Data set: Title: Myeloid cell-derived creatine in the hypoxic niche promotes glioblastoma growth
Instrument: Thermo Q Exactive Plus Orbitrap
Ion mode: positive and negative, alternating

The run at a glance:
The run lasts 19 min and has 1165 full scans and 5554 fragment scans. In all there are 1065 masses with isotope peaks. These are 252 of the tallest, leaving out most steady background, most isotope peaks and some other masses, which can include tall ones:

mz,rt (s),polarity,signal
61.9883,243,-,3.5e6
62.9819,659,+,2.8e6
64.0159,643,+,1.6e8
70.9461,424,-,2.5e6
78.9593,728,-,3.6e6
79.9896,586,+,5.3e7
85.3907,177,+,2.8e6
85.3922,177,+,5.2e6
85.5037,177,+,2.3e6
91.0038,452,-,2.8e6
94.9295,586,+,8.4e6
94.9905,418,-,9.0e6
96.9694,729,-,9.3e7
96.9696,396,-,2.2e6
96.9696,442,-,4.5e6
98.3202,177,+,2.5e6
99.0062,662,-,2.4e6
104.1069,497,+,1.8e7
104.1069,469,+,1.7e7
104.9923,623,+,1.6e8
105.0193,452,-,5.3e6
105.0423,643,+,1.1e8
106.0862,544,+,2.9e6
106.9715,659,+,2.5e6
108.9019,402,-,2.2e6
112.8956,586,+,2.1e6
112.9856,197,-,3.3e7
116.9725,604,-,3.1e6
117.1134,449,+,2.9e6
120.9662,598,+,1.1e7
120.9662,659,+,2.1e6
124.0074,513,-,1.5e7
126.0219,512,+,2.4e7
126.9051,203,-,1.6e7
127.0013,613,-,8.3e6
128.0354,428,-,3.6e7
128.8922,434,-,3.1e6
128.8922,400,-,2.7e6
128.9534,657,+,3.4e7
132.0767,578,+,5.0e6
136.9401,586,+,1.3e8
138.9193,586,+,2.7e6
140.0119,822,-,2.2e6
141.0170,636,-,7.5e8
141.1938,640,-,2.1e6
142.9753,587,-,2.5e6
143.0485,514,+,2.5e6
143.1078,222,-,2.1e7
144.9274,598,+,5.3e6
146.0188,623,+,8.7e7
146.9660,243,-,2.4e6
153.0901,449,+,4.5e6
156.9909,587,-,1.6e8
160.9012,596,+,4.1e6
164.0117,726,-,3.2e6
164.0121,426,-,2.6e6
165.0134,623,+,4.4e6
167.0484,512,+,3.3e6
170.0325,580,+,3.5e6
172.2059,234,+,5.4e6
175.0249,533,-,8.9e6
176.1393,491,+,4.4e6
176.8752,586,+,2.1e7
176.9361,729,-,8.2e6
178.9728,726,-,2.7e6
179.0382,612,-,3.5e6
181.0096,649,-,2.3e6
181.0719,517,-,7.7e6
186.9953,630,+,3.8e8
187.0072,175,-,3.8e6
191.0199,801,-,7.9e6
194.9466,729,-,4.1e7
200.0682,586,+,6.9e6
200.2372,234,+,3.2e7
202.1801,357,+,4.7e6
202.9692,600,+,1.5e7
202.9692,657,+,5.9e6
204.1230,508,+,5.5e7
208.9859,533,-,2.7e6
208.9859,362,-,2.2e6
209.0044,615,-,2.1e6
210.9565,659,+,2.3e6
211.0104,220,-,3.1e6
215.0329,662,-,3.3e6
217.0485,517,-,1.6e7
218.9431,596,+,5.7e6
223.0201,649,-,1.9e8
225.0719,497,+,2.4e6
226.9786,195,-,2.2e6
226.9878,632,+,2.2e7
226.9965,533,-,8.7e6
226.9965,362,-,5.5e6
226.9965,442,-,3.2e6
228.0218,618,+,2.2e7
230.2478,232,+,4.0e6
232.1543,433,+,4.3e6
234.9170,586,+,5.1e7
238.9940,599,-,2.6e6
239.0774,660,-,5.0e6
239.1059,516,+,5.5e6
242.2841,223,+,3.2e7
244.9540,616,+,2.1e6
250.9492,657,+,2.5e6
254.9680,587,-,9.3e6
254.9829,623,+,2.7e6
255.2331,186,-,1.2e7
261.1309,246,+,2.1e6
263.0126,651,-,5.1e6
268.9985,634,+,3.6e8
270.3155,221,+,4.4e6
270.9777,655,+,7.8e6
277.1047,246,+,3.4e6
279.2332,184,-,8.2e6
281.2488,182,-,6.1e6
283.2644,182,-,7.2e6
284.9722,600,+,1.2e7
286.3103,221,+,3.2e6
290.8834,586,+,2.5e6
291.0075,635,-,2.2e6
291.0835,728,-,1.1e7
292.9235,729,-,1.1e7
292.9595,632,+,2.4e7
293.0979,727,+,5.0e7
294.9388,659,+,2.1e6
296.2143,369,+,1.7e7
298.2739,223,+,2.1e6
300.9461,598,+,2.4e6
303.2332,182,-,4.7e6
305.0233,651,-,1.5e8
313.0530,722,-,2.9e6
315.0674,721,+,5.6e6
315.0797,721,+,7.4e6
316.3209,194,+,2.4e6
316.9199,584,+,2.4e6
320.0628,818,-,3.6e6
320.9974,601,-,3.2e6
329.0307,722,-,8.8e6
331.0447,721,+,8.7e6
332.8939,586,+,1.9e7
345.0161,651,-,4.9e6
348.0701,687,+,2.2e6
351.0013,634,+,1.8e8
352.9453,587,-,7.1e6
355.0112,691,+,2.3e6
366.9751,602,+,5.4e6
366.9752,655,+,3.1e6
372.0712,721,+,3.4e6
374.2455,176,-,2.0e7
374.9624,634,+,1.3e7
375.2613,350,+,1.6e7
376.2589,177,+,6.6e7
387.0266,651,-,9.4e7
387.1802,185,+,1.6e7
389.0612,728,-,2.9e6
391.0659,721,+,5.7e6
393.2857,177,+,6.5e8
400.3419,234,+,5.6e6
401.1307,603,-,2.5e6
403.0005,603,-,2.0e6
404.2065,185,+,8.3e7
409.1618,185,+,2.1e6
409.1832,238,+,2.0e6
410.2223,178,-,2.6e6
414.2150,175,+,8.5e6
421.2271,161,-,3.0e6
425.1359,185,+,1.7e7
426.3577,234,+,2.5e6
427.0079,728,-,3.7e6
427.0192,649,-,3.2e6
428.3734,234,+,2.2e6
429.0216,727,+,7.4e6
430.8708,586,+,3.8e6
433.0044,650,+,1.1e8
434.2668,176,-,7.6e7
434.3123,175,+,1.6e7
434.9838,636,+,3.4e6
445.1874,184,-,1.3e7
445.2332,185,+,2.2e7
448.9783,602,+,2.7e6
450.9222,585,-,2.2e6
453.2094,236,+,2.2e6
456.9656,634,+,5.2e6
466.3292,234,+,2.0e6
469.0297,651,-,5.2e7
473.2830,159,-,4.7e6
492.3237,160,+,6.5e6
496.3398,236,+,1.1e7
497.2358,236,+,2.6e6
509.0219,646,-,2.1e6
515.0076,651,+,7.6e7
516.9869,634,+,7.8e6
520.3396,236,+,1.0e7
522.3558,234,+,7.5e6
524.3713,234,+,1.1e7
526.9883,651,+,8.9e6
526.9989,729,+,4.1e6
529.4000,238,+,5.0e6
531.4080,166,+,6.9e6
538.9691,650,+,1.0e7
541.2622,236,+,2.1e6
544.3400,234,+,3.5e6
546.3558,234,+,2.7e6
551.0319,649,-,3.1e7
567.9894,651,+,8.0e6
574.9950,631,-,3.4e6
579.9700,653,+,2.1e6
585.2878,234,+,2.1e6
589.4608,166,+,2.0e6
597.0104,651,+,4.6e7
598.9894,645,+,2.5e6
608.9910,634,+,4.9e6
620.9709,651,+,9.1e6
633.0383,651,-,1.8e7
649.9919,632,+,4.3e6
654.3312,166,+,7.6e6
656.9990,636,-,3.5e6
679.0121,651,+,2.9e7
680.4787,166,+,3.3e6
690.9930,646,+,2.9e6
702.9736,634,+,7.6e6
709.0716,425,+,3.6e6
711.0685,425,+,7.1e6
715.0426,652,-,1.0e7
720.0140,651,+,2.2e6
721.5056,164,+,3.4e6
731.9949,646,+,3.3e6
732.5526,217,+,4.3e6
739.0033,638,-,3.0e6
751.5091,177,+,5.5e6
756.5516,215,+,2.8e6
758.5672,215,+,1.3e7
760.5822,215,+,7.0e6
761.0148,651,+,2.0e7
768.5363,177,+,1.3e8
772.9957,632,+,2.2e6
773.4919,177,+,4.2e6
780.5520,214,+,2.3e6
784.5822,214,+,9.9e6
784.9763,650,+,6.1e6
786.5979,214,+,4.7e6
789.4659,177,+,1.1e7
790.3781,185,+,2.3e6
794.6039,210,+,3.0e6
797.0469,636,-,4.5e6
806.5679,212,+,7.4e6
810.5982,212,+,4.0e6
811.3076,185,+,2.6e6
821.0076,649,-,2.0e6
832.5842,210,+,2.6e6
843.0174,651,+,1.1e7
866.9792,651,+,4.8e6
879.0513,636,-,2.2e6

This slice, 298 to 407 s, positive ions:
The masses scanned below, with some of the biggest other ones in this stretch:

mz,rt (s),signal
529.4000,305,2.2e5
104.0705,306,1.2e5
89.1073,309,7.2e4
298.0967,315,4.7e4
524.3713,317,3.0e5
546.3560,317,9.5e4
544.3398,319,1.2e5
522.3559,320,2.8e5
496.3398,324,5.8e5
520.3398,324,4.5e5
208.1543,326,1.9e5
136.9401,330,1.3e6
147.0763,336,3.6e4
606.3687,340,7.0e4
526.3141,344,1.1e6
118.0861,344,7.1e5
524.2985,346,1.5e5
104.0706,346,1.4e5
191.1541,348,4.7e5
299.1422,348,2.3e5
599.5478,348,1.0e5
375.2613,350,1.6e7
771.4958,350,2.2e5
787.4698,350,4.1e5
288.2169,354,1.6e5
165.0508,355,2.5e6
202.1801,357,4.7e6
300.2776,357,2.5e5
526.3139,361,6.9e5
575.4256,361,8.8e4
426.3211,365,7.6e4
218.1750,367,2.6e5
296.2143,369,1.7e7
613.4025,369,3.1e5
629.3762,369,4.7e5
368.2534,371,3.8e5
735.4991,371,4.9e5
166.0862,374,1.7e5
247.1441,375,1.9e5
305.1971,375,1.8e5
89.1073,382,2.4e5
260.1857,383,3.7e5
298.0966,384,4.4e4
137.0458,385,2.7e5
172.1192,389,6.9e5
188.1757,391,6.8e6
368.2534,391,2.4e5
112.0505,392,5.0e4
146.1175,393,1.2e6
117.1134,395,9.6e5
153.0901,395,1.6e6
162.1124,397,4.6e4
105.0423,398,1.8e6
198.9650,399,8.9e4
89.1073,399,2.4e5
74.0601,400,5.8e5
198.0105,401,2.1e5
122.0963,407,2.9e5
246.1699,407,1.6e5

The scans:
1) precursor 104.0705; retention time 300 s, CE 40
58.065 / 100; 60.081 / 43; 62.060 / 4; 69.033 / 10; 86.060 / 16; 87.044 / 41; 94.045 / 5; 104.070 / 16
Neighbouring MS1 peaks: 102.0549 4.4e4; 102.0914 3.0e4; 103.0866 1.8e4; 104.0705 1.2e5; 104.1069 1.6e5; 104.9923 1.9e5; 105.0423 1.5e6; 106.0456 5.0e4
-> Likely formula C4H9NO2 ([M+H]+, ion C4H10NO2+). The spectrum may be mixed.
Peak formulas, by exact mass:
m/z 58.065 C3H8N+
m/z 60.081 C3H10N+
m/z 69.033 C4H5O+
m/z 86.060 C4H8NO+
m/z 87.044 C4H7O2+
m/z 104.070 C4H10NO2+ (precursor)

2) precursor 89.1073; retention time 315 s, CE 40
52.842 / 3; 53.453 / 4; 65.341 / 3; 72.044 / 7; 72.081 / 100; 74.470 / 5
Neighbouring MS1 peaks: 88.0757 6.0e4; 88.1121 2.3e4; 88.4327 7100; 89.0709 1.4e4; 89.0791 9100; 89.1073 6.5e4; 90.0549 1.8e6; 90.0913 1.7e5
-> Tentatively Putrescine, NCCCCN or a related isomer (C4H12N2, [M+H]+). Likely class: Organonitrogen compounds.
Ranked candidates for C4H12N2 [M+H]+:
Putrescine, NCCCCN (0.46)
other (0.54)
Peak formulas, by exact mass:
m/z 72.081 C4H10N+

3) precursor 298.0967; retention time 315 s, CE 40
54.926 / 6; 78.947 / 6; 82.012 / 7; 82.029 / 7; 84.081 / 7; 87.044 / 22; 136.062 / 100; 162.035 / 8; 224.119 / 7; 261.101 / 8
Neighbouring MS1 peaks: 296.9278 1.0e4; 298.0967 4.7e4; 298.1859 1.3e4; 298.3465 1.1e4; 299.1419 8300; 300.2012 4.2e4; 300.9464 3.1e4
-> Likely formula C11H15N5O3S ([M+H]+, ion C11H16N5O3S+).
Peak formulas, by exact mass:
m/z 82.029 C4H4NO+
m/z 84.081 C5H10N+
m/z 87.044 C4H7O2+
m/z 136.062 C5H6N5+

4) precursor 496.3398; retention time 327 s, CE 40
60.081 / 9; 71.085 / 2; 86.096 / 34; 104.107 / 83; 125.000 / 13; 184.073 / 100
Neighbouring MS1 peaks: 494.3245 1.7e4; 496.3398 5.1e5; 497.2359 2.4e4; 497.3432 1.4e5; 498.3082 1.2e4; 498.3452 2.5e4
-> Fragments are those of a lysophosphatidylcholine. Mass fits LPC 16:0, C24H50NO7P, as [M+H]+.
Peak formulas, by exact mass:
m/z 60.081 C3H10N+
m/z 86.096 C5H12N+
m/z 104.107 C5H14NO+
m/z 125.000 C2H6O4P+
m/z 184.073 C5H15NO4P+

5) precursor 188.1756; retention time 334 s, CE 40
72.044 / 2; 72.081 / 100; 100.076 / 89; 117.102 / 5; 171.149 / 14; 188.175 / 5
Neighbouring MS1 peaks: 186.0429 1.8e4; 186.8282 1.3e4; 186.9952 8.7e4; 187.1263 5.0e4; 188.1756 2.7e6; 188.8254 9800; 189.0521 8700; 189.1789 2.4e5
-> [M+H]+ of C9H21N3O; probably N8-Acetylspermidine, CC(=O)NCCCCNCCCN or a near isomer. Likely class: Carboximidic acids and derivatives.
Peak formulas, by exact mass:
m/z 72.081 C4H10N+
m/z 100.076 C5H10NO+
m/z 117.102 C5H13N2O+
m/z 171.149 C9H19N2O+
m/z 188.175 C9H22N3O+ (precursor)

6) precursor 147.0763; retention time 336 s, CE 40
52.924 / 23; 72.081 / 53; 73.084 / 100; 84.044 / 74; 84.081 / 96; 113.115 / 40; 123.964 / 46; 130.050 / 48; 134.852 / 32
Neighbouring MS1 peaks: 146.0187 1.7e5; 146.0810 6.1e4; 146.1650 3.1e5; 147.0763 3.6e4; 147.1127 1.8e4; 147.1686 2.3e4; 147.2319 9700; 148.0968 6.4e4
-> Composition C5H11N2O3+; not identified further. The spectrum may be mixed.

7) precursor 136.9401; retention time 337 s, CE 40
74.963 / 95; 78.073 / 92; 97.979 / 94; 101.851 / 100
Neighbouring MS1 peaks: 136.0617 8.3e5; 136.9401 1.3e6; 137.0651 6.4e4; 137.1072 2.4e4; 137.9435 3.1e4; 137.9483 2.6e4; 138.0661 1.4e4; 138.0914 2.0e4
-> Likely inorganic or metal-containing ion.

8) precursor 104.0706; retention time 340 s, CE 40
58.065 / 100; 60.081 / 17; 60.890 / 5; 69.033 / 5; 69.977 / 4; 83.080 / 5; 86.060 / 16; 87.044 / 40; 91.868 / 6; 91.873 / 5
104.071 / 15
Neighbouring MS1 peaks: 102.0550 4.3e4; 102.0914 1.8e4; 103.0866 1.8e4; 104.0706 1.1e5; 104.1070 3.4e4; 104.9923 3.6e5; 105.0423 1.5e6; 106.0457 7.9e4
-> Likely formula C4H9NO2 ([M+H]+, ion C4H10NO2+).
Peak formulas, by exact mass:
m/z 58.065 C3H8N+
m/z 60.081 C3H10N+
m/z 69.033 C4H5O+
m/z 86.060 C4H8NO+
m/z 87.044 C4H7O2+
m/z 104.071 C4H10NO2+ (precursor)

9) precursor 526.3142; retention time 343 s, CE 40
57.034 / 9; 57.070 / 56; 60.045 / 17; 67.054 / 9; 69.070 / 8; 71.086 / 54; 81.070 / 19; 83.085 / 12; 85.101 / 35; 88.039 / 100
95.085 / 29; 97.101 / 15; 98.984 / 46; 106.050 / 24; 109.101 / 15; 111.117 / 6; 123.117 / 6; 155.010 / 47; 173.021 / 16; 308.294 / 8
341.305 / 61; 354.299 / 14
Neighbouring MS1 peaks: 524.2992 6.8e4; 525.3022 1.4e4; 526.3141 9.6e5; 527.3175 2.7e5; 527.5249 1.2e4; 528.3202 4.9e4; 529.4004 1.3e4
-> A weak lead: LPS 18:0, C24H48NO9P, [M+H]+.
Peak formulas, by exact mass:
m/z 57.034 C3H5O+
m/z 57.070 C4H9+
m/z 60.045 C2H6NO+
m/z 67.054 C5H7+
m/z 69.070 C5H9+
m/z 71.086 C5H11+
m/z 81.070 C6H9+
m/z 83.085 C6H11+
m/z 85.101 C6H13+
m/z 88.039 C3H6NO2+
m/z 95.085 C7H11+
m/z 97.101 C7H13+
m/z 98.984 H4O4P+
m/z 106.050 C3H8NO3+
m/z 109.101 C8H13+
m/z 111.117 C8H15+
m/z 123.117 C9H15+
m/z 155.010 C3H8O5P+
m/z 173.021 C3H10O6P+
m/z 308.294 C20H38NO+
m/z 341.305 C21H41O3+
m/z 354.299 C21H40NO3+

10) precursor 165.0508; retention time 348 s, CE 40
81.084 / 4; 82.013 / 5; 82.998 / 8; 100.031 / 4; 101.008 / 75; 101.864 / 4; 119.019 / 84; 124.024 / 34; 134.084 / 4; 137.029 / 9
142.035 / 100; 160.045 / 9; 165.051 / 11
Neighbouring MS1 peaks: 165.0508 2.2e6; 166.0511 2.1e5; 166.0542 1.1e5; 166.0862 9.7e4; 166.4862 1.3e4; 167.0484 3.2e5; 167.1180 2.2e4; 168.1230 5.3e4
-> Probably not a sample metabolite as such: magnesium adduct ion, MgC6H9N2O2+.

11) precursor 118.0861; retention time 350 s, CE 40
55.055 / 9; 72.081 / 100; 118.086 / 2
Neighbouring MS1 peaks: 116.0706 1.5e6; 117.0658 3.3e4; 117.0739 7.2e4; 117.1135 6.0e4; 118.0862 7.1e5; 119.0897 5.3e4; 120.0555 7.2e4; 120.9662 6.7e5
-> Composition C5H12NO2+; not identified further. Likely class: Carboxylic acids and derivatives.
Peak formulas, by exact mass:
m/z 55.055 C4H7+
m/z 72.081 C4H10N+
m/z 118.086 C5H12NO2+ (precursor)

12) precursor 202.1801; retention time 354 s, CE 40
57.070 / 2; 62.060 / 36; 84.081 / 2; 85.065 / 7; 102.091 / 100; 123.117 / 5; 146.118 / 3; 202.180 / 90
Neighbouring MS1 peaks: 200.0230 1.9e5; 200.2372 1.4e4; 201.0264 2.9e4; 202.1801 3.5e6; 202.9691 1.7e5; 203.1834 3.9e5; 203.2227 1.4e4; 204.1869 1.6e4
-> Neutral formula C11H23NO2 ([M+H]+); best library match 4-Hydroxy-1-(2-hydroxyethyl)-2,2,6,6-tetramethylpiperidine, SMILES CC1(C)CC(O)CC(C)(C)N1CCO.
Peak formulas, by exact mass:
m/z 62.060 C2H8NO+
m/z 84.081 C5H10N+ tetrahydropyridinium (piperidine type)
m/z 85.065 C5H9O+
m/z 102.091 C5H12NO+
m/z 123.117 C9H15+
m/z 146.118 C7H16NO2+
m/z 202.180 C11H24NO2+ (precursor)

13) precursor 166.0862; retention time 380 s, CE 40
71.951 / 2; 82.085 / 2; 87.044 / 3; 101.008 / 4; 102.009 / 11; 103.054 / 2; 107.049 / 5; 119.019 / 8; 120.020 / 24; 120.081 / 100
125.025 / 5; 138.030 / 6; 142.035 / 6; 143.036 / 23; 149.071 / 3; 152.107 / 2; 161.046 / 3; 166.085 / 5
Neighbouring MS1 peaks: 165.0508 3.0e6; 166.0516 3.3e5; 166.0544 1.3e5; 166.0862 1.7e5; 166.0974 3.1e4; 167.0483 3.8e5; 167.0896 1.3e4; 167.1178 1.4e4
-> Likely formula C9H11NO2 ([M+H]+, ion C9H12NO2+). The spectrum may be mixed.
Ranked candidates:
Cinnamic acid, O=C(O)C=Cc1ccccc1 as [M+NH4]+ (0.13)
Phenylalanine, NC(Cc1ccccc1)C(=O)O as [M+H]+ (0.07)
other (0.80)
Peak formulas, by exact mass:
m/z 107.049 C7H7O+
m/z 120.020 C7H4O2+•
m/z 120.081 C8H10N+
m/z 166.085 C9H12NO2+ (precursor)

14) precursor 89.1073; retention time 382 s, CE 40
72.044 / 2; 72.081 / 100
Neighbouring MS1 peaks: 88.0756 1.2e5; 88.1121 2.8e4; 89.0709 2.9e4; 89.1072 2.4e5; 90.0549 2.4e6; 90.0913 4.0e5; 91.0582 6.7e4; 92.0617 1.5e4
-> Likely formula C4H12N2 ([M+H]+, ion C4H13N2+). Likely class: Organonitrogen compounds.
Ranked candidates for C4H12N2 [M+H]+:
Putrescine, NCCCCN (0.30)
other (0.70)
Peak formulas, by exact mass:
m/z 72.081 C4H10N+

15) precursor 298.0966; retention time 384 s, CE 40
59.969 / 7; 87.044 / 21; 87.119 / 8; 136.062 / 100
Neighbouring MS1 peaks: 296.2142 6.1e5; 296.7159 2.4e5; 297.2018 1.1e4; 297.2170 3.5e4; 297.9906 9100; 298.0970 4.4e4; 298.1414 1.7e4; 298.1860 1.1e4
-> Ion formula probably C11H16N5O3S+.
Ranked candidates for C11H15N5O3S [M+H]+:
5'-methylthioadenosine, CSCC1OC(n2cnc3c(N)ncnc32)C(O)C1O (0.11)
other (0.89)
Peak formulas, by exact mass:
m/z 87.044 C4H7O2+
m/z 136.062 C5H6N5+

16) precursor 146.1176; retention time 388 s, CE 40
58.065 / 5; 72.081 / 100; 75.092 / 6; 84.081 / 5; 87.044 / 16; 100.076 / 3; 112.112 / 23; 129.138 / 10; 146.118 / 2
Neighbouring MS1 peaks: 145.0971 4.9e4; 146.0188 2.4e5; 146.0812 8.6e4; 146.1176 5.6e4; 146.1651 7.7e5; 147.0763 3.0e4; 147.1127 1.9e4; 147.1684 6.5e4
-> Composition C7H16NO2+; not identified further. Likely class: Carboxylic acids and derivatives.
Peak formulas, by exact mass:
m/z 58.065 C3H8N+
m/z 72.081 C4H10N+
m/z 84.081 C5H10N+
m/z 87.044 C4H7O2+
m/z 146.118 C7H16NO2+ (precursor)

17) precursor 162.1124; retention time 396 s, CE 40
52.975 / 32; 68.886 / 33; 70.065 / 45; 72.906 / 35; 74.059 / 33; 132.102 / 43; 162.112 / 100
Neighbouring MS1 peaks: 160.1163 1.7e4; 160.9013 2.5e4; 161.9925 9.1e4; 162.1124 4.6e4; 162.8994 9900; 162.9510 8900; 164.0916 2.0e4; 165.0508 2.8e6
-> Ion formula probably C7H16NO3+. The spectrum may be mixed.
Peak formulas, by exact mass:
m/z 70.065 C4H8N+
m/z 74.059 C3H8NO+
m/z 132.102 C6H14NO2+
m/z 162.112 C7H16NO3+ (precursor)

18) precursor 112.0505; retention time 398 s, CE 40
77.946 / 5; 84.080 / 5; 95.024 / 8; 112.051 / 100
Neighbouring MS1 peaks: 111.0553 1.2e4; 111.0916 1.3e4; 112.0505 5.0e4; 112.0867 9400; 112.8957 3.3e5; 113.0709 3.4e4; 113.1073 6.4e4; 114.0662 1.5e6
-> Likely formula C4H5N3O ([M+H]+, ion C4H6N3O+).

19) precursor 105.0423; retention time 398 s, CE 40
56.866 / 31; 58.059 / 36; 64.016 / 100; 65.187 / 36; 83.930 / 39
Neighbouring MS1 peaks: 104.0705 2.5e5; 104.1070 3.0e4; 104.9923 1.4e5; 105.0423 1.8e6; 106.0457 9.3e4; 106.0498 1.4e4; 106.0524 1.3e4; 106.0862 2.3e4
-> Ion formula probably C4H6N2Na+. Much of the strong signal is not assigned to this ion.

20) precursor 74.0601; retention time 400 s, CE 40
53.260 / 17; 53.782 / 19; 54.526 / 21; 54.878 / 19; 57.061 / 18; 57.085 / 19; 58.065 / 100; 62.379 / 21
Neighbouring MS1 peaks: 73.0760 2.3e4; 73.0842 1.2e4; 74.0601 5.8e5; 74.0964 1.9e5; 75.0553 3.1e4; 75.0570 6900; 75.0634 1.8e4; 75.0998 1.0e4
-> Composition C3H8NO+; not identified further. Much of the strong signal is not assigned to this ion.

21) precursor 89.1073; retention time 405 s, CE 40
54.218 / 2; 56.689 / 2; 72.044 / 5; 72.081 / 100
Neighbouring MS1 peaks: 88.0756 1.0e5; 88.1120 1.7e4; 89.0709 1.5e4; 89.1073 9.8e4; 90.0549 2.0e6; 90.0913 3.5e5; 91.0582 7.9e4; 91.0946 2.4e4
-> Tentatively Putrescine, NCCCCN or a related isomer (C4H12N2, [M+H]+). Likely class: Organonitrogen compounds.
Ranked candidates for C4H12N2 [M+H]+:
Putrescine, NCCCCN (0.46)
other (0.54)
Peak formulas, by exact mass:
m/z 72.081 C4H10N+

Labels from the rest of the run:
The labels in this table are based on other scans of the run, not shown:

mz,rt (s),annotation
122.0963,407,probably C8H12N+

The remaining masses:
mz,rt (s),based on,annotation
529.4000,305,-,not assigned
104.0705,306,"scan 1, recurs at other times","probably C4H9NO2 [M+H]+ (the spectrum may be mixed) (perhaps background, or a peak's tail)"
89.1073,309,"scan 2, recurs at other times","tentatively Putrescine or an isomer, C4H12N2 [M+H]+ (perhaps background, or a peak's tail)"
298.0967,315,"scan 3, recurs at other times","probably C11H15N5O3S [M+H]+ (perhaps background, or a peak's tail)"
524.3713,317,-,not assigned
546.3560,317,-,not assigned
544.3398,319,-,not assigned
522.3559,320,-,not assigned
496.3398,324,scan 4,"LPC 16:0, C24H50NO7P [M+H]+"
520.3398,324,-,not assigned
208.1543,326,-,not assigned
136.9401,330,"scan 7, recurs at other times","probably an inorganic or metal-containing ion (perhaps background, or a peak's tail)"
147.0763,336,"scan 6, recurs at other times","probably C5H11N2O3+ (the spectrum may be mixed) (perhaps background, or a peak's tail)"
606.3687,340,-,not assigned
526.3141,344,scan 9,"tentatively LPS 18:0, C24H48NO9P [M+H]+"
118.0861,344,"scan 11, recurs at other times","C5H12NO2+ (perhaps background, or a peak's tail)"
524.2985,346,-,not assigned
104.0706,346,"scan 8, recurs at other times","probably C4H9NO2 [M+H]+ (perhaps background, or a peak's tail)"
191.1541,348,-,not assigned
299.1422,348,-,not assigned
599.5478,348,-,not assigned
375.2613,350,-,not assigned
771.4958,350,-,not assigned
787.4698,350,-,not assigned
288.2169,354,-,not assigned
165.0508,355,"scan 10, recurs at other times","probably a magnesium adduct ion (perhaps background, or a peak's tail)"
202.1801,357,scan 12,"putatively 4-Hydroxy-1-(2-hydroxyethyl)-2,2,6,6-tetramethylpiperidine, C11H23NO2 [M+H]+, usually a lab contaminant"
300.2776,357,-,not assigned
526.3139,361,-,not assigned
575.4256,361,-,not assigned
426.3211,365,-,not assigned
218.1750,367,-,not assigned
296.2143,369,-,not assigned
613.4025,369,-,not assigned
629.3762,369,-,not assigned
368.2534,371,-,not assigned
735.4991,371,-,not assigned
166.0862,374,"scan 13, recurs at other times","probably C9H11NO2 [M+H]+ (the spectrum may be mixed) (perhaps background, or a peak's tail)"
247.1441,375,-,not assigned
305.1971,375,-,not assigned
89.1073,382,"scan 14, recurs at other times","probably C4H12N2 [M+H]+ (perhaps background, or a peak's tail)"
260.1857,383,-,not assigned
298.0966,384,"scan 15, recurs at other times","tentatively C11H16N5O3S+ (perhaps background, or a peak's tail)"
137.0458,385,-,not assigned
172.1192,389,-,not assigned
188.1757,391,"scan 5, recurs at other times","likely N8-Acetylspermidine or an isomer, C9H21N3O [M+H]+ (perhaps background, or a peak's tail)"
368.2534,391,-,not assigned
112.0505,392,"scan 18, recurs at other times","probably C4H5N3O [M+H]+ (perhaps background, or a peak's tail)"
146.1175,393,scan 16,C7H16NO2+
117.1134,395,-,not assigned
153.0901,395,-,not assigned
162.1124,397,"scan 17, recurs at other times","tentatively C7H16NO3+ (the spectrum may be mixed) (perhaps background, or a peak's tail)"
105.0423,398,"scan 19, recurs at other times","tentatively C4H6N2Na+ (the spectrum may be mixed) (perhaps background, or a peak's tail)"
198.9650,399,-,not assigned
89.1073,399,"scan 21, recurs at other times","tentatively Putrescine or an isomer, C4H12N2 [M+H]+ (perhaps background, or a peak's tail)"
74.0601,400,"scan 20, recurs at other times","probably C3H8NO+ (the spectrum may be mixed) (perhaps background, or a peak's tail)"
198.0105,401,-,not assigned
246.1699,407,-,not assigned